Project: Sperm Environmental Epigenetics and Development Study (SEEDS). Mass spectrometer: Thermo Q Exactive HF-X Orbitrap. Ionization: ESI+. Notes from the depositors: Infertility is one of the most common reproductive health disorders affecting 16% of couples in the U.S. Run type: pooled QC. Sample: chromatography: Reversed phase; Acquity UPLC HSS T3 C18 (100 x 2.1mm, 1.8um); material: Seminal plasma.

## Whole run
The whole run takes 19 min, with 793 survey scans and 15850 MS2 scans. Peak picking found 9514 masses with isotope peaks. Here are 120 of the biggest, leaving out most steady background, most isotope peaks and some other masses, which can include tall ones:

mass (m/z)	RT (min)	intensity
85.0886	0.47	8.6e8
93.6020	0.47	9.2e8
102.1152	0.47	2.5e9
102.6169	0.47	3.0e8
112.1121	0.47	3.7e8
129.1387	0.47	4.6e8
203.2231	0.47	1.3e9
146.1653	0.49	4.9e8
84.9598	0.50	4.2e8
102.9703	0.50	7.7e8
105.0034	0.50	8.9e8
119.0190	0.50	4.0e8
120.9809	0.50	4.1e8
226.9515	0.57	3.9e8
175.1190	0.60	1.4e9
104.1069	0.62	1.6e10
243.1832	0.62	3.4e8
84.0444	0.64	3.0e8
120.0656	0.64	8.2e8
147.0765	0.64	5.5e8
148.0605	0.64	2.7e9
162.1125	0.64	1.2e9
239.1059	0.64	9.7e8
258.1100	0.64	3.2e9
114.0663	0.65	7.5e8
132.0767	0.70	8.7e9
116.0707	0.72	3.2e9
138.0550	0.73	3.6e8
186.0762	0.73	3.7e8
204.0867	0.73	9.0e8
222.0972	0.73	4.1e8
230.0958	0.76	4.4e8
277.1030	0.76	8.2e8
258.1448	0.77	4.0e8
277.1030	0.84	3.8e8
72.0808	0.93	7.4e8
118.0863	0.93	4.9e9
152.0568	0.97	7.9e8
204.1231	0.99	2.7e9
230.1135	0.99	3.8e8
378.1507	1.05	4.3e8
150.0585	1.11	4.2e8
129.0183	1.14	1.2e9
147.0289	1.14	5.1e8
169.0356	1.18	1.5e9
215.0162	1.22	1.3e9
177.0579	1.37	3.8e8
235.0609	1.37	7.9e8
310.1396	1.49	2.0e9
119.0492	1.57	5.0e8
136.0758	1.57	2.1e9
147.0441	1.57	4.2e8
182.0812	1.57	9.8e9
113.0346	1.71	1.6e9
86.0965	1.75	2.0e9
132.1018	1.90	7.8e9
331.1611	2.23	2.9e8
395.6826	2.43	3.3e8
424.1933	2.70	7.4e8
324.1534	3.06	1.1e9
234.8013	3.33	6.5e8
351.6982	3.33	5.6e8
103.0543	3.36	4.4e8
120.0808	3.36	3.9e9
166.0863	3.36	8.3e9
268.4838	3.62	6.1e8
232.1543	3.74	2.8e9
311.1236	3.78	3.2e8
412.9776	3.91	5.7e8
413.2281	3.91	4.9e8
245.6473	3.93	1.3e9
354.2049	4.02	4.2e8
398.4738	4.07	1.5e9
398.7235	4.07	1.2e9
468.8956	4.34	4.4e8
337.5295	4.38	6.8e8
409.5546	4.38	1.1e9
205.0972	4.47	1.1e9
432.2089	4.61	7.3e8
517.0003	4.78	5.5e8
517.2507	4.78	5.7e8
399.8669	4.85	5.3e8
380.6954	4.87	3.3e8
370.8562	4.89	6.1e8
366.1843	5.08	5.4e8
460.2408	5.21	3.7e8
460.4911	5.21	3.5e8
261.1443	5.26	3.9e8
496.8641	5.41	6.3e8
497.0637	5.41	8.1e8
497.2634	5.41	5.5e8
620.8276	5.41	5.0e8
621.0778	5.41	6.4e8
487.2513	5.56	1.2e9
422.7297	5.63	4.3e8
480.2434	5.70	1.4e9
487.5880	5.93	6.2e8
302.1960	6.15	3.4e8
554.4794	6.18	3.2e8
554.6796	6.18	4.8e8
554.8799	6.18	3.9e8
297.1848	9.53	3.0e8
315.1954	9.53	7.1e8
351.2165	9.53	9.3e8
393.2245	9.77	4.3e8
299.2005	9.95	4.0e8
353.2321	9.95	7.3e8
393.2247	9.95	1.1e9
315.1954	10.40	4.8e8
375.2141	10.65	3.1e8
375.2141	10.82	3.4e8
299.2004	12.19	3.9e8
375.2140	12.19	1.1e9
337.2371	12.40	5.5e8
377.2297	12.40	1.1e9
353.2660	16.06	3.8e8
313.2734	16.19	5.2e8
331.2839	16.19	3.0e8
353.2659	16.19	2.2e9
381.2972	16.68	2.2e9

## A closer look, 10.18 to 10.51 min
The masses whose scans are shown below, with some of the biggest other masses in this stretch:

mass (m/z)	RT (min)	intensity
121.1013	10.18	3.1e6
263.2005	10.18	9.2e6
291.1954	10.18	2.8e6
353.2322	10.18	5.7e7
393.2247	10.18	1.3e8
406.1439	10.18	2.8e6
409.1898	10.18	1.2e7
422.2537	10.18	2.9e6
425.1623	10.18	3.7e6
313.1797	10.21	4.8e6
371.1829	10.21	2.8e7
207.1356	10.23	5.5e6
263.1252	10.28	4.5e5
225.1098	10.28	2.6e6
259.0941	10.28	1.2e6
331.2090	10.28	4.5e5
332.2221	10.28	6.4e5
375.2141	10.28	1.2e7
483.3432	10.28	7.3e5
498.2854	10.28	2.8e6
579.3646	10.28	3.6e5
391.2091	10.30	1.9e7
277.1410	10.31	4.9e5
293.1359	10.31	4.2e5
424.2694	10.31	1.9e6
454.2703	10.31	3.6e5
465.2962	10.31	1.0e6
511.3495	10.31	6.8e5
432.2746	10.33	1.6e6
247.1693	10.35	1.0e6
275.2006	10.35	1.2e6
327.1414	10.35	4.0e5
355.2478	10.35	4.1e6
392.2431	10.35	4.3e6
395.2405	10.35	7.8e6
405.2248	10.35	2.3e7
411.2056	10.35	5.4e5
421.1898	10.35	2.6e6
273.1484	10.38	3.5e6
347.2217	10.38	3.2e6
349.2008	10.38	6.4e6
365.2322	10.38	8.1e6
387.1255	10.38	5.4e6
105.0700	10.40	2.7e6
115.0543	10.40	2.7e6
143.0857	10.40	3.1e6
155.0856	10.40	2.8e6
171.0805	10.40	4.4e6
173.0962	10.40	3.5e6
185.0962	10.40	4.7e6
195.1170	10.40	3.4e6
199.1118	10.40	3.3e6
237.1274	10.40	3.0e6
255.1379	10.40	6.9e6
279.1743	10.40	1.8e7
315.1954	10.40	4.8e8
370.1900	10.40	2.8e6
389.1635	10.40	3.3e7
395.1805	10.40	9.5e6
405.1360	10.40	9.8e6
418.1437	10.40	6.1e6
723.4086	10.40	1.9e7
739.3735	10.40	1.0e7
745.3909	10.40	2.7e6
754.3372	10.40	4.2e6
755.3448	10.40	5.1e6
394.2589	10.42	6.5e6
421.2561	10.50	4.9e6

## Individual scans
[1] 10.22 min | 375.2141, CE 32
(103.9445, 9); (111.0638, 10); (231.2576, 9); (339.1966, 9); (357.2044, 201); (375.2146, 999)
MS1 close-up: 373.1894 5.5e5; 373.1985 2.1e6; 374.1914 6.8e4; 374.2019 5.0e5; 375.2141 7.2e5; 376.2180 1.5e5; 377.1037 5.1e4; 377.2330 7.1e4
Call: [M+Na]+ of C20H32O5; a weak lead is PGI2, CCCCCC(O)C=CC1C(O)CC2OC(=CCCCC(=O)O)CC21 or something close to it. Confidence 0.52.
Chance of each structure for C20H32O5 [M+Na]+: PGI2, CCCCCC(O)C=CC1C(O)CC2OC(=CCCCC(=O)O)CC21 (48%); Prostaglandin E2, CCCCCC(O)C=CC1C(O)CC(=O)C1CC=CCCCC(=O)O (13%); PGD2 (LMFA03010004), CCCCCC(O)C=CC1C(=O)CC(O)C1CC=CCCCC(=O)O (6%); Prostaglandin H2, CCCCCC(O)C=CC1C2CC(OO2)C1CC=CCCCC(=O)O (3%); something else (30%)
Fragment ions: 357.2044 C20H30NaO4+ loss of H2O; 375.2146 C20H32NaO5+ precursor

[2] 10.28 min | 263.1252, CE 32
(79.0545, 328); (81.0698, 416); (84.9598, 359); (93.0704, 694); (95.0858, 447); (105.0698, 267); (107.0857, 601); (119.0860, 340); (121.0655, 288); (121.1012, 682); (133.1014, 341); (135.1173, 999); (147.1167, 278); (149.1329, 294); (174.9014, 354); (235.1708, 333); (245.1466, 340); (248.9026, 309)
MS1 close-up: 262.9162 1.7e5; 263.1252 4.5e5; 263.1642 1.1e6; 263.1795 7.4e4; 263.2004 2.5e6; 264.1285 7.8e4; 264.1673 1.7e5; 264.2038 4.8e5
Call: Reads as inorganic or metal-containing ion. This scan alone may not settle the call. Confidence 0.78. The spectrum may be mixed.

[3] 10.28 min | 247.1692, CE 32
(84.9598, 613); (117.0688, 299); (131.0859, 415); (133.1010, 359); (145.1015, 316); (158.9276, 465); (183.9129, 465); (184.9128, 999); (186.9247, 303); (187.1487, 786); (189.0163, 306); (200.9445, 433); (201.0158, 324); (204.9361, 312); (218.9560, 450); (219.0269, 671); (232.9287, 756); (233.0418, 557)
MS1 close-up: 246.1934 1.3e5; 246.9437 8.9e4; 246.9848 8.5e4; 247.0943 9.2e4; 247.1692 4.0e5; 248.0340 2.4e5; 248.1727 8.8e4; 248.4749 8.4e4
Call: Losses from the precursor: C2H4O2 to 187.1487. Fragments with one fitting formula: 145.1015 C11H13+, 133.1010 C10H13+, 131.0859 C10H11+.

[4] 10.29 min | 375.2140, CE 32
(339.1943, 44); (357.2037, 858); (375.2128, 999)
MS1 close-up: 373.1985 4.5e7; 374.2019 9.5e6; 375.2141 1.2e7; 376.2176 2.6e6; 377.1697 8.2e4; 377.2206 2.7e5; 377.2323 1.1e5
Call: Composition C20H32NaO5+; not identified further. Confidence 0.99.
Chance of each structure for C20H32O5 [M+Na]+: PGI2, CCCCCC(O)C=CC1C(O)CC2OC(=CCCCC(=O)O)CC21 (9%); Prostaglandin E2, CCCCCC(O)C=CC1C(O)CC(=O)C1CC=CCCCC(=O)O (8%); something else (83%)
Fragment ions: 357.2037 C20H30NaO4+ loss of H2O; 375.2128 C20H32NaO5+ precursor

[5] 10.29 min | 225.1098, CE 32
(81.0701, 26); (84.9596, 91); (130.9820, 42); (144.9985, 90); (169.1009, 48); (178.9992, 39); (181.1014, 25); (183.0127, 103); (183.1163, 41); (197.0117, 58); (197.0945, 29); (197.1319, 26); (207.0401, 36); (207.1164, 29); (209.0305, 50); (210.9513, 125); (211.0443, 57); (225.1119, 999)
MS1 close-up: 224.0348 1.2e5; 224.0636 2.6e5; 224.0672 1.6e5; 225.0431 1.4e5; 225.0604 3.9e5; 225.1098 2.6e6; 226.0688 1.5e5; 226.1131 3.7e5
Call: Fragments with one fitting formula: 81.0701 C6H9+.

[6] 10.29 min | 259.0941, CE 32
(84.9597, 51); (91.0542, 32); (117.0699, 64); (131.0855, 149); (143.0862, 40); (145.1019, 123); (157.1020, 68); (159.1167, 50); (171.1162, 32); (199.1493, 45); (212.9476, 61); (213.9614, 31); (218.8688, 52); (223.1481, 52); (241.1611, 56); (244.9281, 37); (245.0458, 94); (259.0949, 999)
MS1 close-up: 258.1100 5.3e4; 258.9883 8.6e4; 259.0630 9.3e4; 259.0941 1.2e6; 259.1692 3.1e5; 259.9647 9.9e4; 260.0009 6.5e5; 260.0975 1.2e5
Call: Composition C13H16NaO4+; not identified further. Another ion of the same compound would help confirm this.

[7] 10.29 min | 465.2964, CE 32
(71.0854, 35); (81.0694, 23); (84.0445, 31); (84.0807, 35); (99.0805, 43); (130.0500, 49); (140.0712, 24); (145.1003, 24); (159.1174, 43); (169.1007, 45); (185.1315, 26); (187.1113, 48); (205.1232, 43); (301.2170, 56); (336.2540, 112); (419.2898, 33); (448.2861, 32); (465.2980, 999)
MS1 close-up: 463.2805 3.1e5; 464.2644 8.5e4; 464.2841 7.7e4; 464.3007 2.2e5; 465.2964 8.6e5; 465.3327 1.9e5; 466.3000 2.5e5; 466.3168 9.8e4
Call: Tentative composition C25H41N2O6+. Confidence 0.81.
Fragment ions: 71.0854 C5H11+; 81.0694 C6H9+; 84.0445 C4H6NO+; 84.0807 C5H10N+; 99.0805 C6H11O+; 130.0500 C5H8NO3+; 140.0712 C7H10NO2+; 159.1174 C12H15+; 169.1007 C13H13+; 187.1113 C13H15O+; 205.1232 C13H17O2+; 301.2170 C20H29O2+ loss of C5H12N2O4; 336.2540 C20H34NO3+ loss of C5H7NO3; 419.2898 C24H39N2O4+ loss of CH2O2; 465.2980 C25H41N2O6+ precursor

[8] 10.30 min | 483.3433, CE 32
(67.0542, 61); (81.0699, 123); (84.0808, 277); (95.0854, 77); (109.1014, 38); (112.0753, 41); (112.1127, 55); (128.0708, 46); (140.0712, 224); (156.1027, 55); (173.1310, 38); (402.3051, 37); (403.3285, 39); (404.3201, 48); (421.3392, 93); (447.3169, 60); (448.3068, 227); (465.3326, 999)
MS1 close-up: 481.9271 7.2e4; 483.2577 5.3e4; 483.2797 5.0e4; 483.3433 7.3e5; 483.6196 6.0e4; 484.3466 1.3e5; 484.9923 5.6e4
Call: Composition C26H47N2O6+; not identified further. Confidence 0.98.
Fragment ions: 67.0542 C5H7+; 81.0699 C6H9+; 84.0808 C5H10N+; 95.0854 C7H11+; 112.0753 C6H10NO+; 112.1127 C7H14N+; 128.0708 C6H10NO2+; 140.0712 C7H10NO2+; 156.1027 C8H14NO2+; 448.3068 C26H42NO5+ loss of H2O + NH3; 465.3326 C26H45N2O5+ loss of H2O

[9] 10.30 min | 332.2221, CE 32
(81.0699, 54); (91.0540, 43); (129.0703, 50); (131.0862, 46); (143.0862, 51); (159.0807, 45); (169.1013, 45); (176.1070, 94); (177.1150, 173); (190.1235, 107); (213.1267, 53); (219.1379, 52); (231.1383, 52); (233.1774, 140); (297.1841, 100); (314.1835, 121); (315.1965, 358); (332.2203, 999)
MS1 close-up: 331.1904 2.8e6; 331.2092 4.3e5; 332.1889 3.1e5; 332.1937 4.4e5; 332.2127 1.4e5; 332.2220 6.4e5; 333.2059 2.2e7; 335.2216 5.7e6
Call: Losses from the precursor: NH3 to 315.1965. Tentative formulas, best first: C20H30NO3+ 0.95. If C20H30NO3+: fragment formulas: 315.1965 C20H27O3+, 297.1841 C20H25O2+, 231.1383 C15H19O2+, 219.1379 C14H19O2+, 213.1267 C15H17O+, 190.1235 C12H16NO+, 176.1070 C11H14NO+, 169.1013 C13H13+, 159.0807 C11H11O+, 143.0862 C11H11+, 131.0862 C10H11+, 129.0703 C10H9+, 91.0540 C7H7+, 81.0699 C6H9+. The spectrum may be mixed.

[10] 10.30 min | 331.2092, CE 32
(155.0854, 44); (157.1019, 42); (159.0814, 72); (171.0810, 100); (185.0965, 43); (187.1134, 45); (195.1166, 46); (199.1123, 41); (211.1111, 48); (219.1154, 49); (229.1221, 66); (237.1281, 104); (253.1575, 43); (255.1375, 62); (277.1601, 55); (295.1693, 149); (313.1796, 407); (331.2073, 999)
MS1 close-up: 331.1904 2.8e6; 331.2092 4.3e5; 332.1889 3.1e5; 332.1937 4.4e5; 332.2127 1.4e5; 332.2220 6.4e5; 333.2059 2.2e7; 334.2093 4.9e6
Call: Probably not a sample metabolite as such: calcium adduct ion, CaC15H35N2OS+. Confidence 0.51. The spectrum may be mixed.

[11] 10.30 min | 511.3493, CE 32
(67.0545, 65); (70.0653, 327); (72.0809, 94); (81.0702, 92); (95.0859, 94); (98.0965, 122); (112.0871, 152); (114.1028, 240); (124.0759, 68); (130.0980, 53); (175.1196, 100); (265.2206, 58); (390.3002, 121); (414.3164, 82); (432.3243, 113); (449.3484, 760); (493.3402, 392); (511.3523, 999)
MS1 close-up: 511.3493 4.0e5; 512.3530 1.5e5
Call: C26H47N4O6+; most likely C26H46N4O6 as [M+H]+. No structure assigned. Confidence 0.74.
Fragment ions: 67.0545 C5H7+; 70.0653 C4H8N+; 72.0809 C4H10N+; 81.0702 C6H9+; 95.0859 C7H11+; 98.0965 C6H12N+; 112.0871 C5H10N3+; 114.1028 C5H12N3+; 124.0759 C7H10NO+; 130.0980 C5H12N3O+; 175.1196 C6H15N4O2+; 390.3002 C24H40NO3+ loss of C2H7N3O3; 449.3484 C25H45N4O3+ loss of CH2O3; 493.3402 C26H45N4O5+ loss of H2O; 511.3523 C26H47N4O6+ precursor

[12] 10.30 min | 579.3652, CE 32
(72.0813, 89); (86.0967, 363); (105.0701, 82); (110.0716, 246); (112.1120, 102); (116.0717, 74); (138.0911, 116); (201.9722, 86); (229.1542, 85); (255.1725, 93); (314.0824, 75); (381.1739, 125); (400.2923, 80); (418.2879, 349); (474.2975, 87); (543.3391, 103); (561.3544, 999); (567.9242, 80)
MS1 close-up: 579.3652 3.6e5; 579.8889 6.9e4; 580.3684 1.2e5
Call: Losses from the precursor: H2O to 561.3544. Fragments with one fitting formula: 138.0911 C8H12NO+, 112.1120 C7H14N+, 110.0716 C5H8N3+, 105.0701 C8H9+, 86.0967 C5H12N+, 72.0813 C4H10N+. Possible markers: 110.0716 (histidine immonium), 86.0967 (leucine or isoleucine immonium). Tentative formulas, best first: C32H47N6O4+ 0.32.

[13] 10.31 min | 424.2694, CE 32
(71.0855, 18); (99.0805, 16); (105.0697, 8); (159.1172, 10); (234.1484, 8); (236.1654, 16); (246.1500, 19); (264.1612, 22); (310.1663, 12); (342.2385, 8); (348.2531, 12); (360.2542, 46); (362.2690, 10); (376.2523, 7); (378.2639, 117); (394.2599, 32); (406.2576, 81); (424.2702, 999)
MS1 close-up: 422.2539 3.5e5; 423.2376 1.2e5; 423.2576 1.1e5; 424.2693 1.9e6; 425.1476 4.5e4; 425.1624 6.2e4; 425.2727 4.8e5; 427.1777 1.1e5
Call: Composition C23H38NO6+; not identified further. Confidence 0.99.
Fragment ions: 71.0855 C5H11+; 99.0805 C6H11O+; 105.0697 C8H9+; 159.1172 C12H15+; 234.1484 C14H20NO2+ loss of C9H18O4; 236.1654 C14H22NO2+ loss of C9H16O4; 246.1500 C15H20NO2+ loss of C8H18O4; 310.1663 C16H24NO5+ loss of C7H14O; 348.2531 C21H34NO3+ loss of C2H4O3; 360.2542 C22H34NO3+ loss of CH2O2 + H2O; 362.2690 C22H36NO3+ loss of CH2O3; 378.2639 C22H36NO4+ loss of CH2O2; 394.2599 C22H36NO5+ loss of CH2O; 424.2702 C23H38NO6+ precursor

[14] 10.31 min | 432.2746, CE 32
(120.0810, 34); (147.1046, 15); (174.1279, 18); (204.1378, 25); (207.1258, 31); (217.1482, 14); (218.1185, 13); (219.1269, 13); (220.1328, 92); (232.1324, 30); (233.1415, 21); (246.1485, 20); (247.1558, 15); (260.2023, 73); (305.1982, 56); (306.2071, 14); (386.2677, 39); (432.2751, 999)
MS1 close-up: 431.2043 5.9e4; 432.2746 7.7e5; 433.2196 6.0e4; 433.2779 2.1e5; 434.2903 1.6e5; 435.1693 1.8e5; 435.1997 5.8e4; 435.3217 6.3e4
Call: Tentative composition C25H38NO5+. Confidence 0.81.
Fragment ions: 120.0810 C8H10N+; 147.1046 C10H13N+•; 174.1279 C12H16N+; 204.1378 C13H18NO+; 207.1258 C12H17NO2+•; 218.1185 C13H16NO2+; 220.1328 C13H18NO2+; 232.1324 C14H18NO2+; 233.1415 C14H19NO2+•; 246.1485 C15H20NO2+ loss of C10H18O3; 305.1982 C18H27NO3+•; 306.2071 C18H28NO3+ loss of C7H10O2; 432.2751 C25H38NO5+ precursor

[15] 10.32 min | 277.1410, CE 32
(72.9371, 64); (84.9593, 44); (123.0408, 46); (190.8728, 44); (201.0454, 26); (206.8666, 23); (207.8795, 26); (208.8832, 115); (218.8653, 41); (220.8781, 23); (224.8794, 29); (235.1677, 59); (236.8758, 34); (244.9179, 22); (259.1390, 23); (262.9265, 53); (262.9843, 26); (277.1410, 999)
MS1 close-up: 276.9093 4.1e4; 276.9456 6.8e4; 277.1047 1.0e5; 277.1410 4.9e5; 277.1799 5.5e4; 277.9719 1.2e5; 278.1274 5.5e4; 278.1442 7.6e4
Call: Reads as inorganic or metal-containing ion. Confidence 0.80.

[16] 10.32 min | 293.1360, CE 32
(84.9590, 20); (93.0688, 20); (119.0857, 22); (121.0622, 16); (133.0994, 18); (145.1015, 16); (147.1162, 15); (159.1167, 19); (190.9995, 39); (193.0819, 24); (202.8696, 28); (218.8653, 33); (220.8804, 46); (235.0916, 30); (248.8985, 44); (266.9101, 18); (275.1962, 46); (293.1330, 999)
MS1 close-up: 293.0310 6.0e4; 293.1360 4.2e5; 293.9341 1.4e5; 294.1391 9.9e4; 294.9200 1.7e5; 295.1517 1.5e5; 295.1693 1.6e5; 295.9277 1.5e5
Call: Reads as inorganic or metal-containing ion. This scan alone may not settle the call. Confidence 0.78.

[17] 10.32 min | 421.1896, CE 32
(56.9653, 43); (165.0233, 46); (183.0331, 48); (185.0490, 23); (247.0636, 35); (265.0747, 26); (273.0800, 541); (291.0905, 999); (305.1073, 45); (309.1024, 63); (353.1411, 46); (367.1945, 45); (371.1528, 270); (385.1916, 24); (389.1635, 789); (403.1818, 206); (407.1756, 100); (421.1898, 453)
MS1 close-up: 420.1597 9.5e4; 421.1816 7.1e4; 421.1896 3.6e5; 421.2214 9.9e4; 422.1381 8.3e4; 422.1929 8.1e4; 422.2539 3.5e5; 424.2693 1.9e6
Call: Losses from the precursor: CH4O to 389.1635. Tentative formulas, best first: C20H29N4O4S+ 0.09.

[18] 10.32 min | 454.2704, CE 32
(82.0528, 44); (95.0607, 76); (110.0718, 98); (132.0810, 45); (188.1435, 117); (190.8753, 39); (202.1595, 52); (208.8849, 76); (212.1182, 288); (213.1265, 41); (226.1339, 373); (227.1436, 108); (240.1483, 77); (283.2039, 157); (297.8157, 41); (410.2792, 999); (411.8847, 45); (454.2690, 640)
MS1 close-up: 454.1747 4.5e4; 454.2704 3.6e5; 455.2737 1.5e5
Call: Tentative formulas, best first: C26H36N3O4+ 0.77. The first would be C26H35N3O4 as [M+H]+. If C26H36N3O4+: assigned ions: 410.2792 C25H36N3O2+, 227.1436 C16H19O+, 226.1339 C14H16N3+, 212.1182 C13H14N3+, 202.1595 C14H20N+, 188.1435 C13H18N+, 132.0810 C9H10N+, 110.0718 C5H8N3+, 95.0607 C5H7N2+.

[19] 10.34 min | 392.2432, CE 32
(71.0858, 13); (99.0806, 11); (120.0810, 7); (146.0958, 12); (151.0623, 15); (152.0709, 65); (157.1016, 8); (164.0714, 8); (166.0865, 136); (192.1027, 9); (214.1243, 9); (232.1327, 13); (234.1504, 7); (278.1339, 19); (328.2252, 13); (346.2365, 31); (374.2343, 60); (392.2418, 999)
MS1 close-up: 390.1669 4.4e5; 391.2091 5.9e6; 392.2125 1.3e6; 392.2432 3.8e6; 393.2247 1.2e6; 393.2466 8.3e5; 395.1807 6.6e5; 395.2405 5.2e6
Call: C22H34NO5+; most likely C22H33NO5 as [M+H]+. No structure assigned. Confidence 0.89.
Fragment ions: 71.0858 C5H11+; 99.0806 C6H11O+; 120.0810 C8H10N+; 146.0958 C10H12N+; 151.0623 C8H9NO2+•; 152.0709 C8H10NO2+; 157.1016 C12H13+; 164.0714 C9H10NO2+; 166.0865 C9H12NO2+; 192.1027 C11H14NO2+; 232.1327 C14H18NO2+ loss of C8H16O3; 392.2418 C22H34NO5+ precursor

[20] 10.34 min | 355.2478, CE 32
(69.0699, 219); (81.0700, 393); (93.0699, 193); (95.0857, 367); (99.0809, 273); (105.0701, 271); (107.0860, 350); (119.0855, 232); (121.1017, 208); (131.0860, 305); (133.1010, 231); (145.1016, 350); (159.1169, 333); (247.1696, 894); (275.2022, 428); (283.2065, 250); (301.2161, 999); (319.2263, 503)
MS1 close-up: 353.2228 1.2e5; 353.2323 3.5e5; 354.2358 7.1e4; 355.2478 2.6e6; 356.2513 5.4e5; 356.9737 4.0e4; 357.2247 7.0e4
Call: Composition C20H35O5+; not identified further. Confidence 1.00.
Chance of each structure for C20H34O5 [M+H]+: CC1CCC2(CO)C(C(=O)O)=CCCC2C1(C)CCC(CO)CCO (6%); dinoprost, CCCCCC(O)C=CC1C(O)CC(O)C1CC=CCCCC(=O)O (5%); something else (89%)
Fragment ions: 69.0699 C5H9+; 81.0700 C6H9+; 93.0699 C7H9+; 95.0857 C7H11+; 99.0809 C6H11O+; 105.0701 C8H9+; 107.0860 C8H11+; 119.0855 C9H11+; 121.1017 C9H13+; 131.0860 C10H11+; 133.1010 C10H13+; 145.1016 C11H13+; 159.1169 C12H15+; 283.2065 C20H27O+; 301.2161 C20H29O2+ loss of 3 H2O; 319.2263 C20H31O3+ loss of 2 H2O

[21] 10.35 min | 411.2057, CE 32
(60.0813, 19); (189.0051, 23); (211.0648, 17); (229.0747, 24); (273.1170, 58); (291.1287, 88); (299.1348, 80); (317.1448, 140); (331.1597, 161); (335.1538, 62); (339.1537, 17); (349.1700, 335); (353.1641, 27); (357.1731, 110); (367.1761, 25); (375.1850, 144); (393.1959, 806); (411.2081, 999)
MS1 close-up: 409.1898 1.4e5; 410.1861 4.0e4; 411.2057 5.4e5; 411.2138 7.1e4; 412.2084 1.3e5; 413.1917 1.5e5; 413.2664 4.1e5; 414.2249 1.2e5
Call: Losses from the precursor: H2O to 393.1959, 2 H2O to 375.1850. Tentative formulas, best first: C19H31N4O4S+ 0.30.

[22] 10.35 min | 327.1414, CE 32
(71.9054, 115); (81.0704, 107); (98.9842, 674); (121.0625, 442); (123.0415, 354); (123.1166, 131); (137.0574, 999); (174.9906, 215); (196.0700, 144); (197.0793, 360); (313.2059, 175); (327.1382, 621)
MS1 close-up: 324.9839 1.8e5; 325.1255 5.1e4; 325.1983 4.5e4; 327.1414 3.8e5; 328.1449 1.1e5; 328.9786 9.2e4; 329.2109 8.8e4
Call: Tentative formulas, best first: C14H24NaO7+ 0.77. The first would be C14H24O7 as [M+Na]+. If C14H24NaO7+: fragments: 197.0793 C8H14NaO4+, 137.0574 C6H10NaO2+, 123.1166 C9H15+, 123.0415 C5H8NaO2+, 121.0625 C6H10NaO+, 81.0704 C6H9+.

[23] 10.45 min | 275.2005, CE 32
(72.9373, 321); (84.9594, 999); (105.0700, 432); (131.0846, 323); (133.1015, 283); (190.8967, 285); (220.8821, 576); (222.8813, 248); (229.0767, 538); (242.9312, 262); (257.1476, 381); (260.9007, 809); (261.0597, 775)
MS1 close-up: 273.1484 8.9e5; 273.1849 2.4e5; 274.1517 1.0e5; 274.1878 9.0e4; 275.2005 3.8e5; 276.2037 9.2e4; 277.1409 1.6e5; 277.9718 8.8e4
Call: Composition C18H27O2+; not identified further. This scan alone may not settle the call. Some main peaks are unassigned, so the spectrum may be mixed.

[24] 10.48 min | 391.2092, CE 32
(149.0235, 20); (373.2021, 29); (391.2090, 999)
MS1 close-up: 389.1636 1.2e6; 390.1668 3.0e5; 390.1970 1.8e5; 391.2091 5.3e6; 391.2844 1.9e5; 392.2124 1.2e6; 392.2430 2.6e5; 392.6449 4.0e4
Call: Tentative composition C20H32NaO6+. This scan alone may not settle the call.

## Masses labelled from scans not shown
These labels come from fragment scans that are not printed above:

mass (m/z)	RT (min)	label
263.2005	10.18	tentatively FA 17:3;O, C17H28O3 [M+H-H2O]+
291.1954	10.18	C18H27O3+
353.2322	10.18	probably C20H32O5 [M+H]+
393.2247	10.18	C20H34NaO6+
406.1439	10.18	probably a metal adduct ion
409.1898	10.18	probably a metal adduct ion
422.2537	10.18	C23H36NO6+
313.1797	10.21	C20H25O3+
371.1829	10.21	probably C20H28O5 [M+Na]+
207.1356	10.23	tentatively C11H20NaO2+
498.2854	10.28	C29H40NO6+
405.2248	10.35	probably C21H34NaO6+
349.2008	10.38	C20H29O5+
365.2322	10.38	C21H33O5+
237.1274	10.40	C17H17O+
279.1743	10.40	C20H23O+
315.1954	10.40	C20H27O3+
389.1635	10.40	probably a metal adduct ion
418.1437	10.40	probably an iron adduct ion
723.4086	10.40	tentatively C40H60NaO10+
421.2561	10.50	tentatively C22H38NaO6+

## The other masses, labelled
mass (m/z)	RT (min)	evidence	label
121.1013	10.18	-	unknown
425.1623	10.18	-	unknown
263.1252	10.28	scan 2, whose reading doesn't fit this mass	unknown
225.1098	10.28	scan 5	unknown
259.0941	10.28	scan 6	probably C13H16NaO4+
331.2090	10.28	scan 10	probably a calcium adduct ion
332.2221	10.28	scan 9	unknown
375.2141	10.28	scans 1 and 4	tentatively PGI2 or an isomer, C20H32O5 [M+Na]+
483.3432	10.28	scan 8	C26H47N2O6+
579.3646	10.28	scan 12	unknown
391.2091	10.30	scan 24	tentatively C20H32NaO6+
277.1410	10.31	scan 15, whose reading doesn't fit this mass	unknown
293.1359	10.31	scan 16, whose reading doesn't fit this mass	unknown
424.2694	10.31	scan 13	C23H38NO6+
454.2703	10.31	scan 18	unknown
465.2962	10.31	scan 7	tentatively C25H41N2O6+
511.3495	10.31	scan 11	probably C26H46N4O6 [M+H]+
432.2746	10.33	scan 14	tentatively C25H38NO5+
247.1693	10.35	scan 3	unknown
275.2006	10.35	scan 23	probably C18H27O2+ (the spectrum may be mixed)
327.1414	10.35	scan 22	unknown
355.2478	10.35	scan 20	C20H35O5+
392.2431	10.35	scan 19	probably C22H33NO5 [M+H]+
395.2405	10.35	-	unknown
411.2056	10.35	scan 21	unknown
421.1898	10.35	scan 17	unknown
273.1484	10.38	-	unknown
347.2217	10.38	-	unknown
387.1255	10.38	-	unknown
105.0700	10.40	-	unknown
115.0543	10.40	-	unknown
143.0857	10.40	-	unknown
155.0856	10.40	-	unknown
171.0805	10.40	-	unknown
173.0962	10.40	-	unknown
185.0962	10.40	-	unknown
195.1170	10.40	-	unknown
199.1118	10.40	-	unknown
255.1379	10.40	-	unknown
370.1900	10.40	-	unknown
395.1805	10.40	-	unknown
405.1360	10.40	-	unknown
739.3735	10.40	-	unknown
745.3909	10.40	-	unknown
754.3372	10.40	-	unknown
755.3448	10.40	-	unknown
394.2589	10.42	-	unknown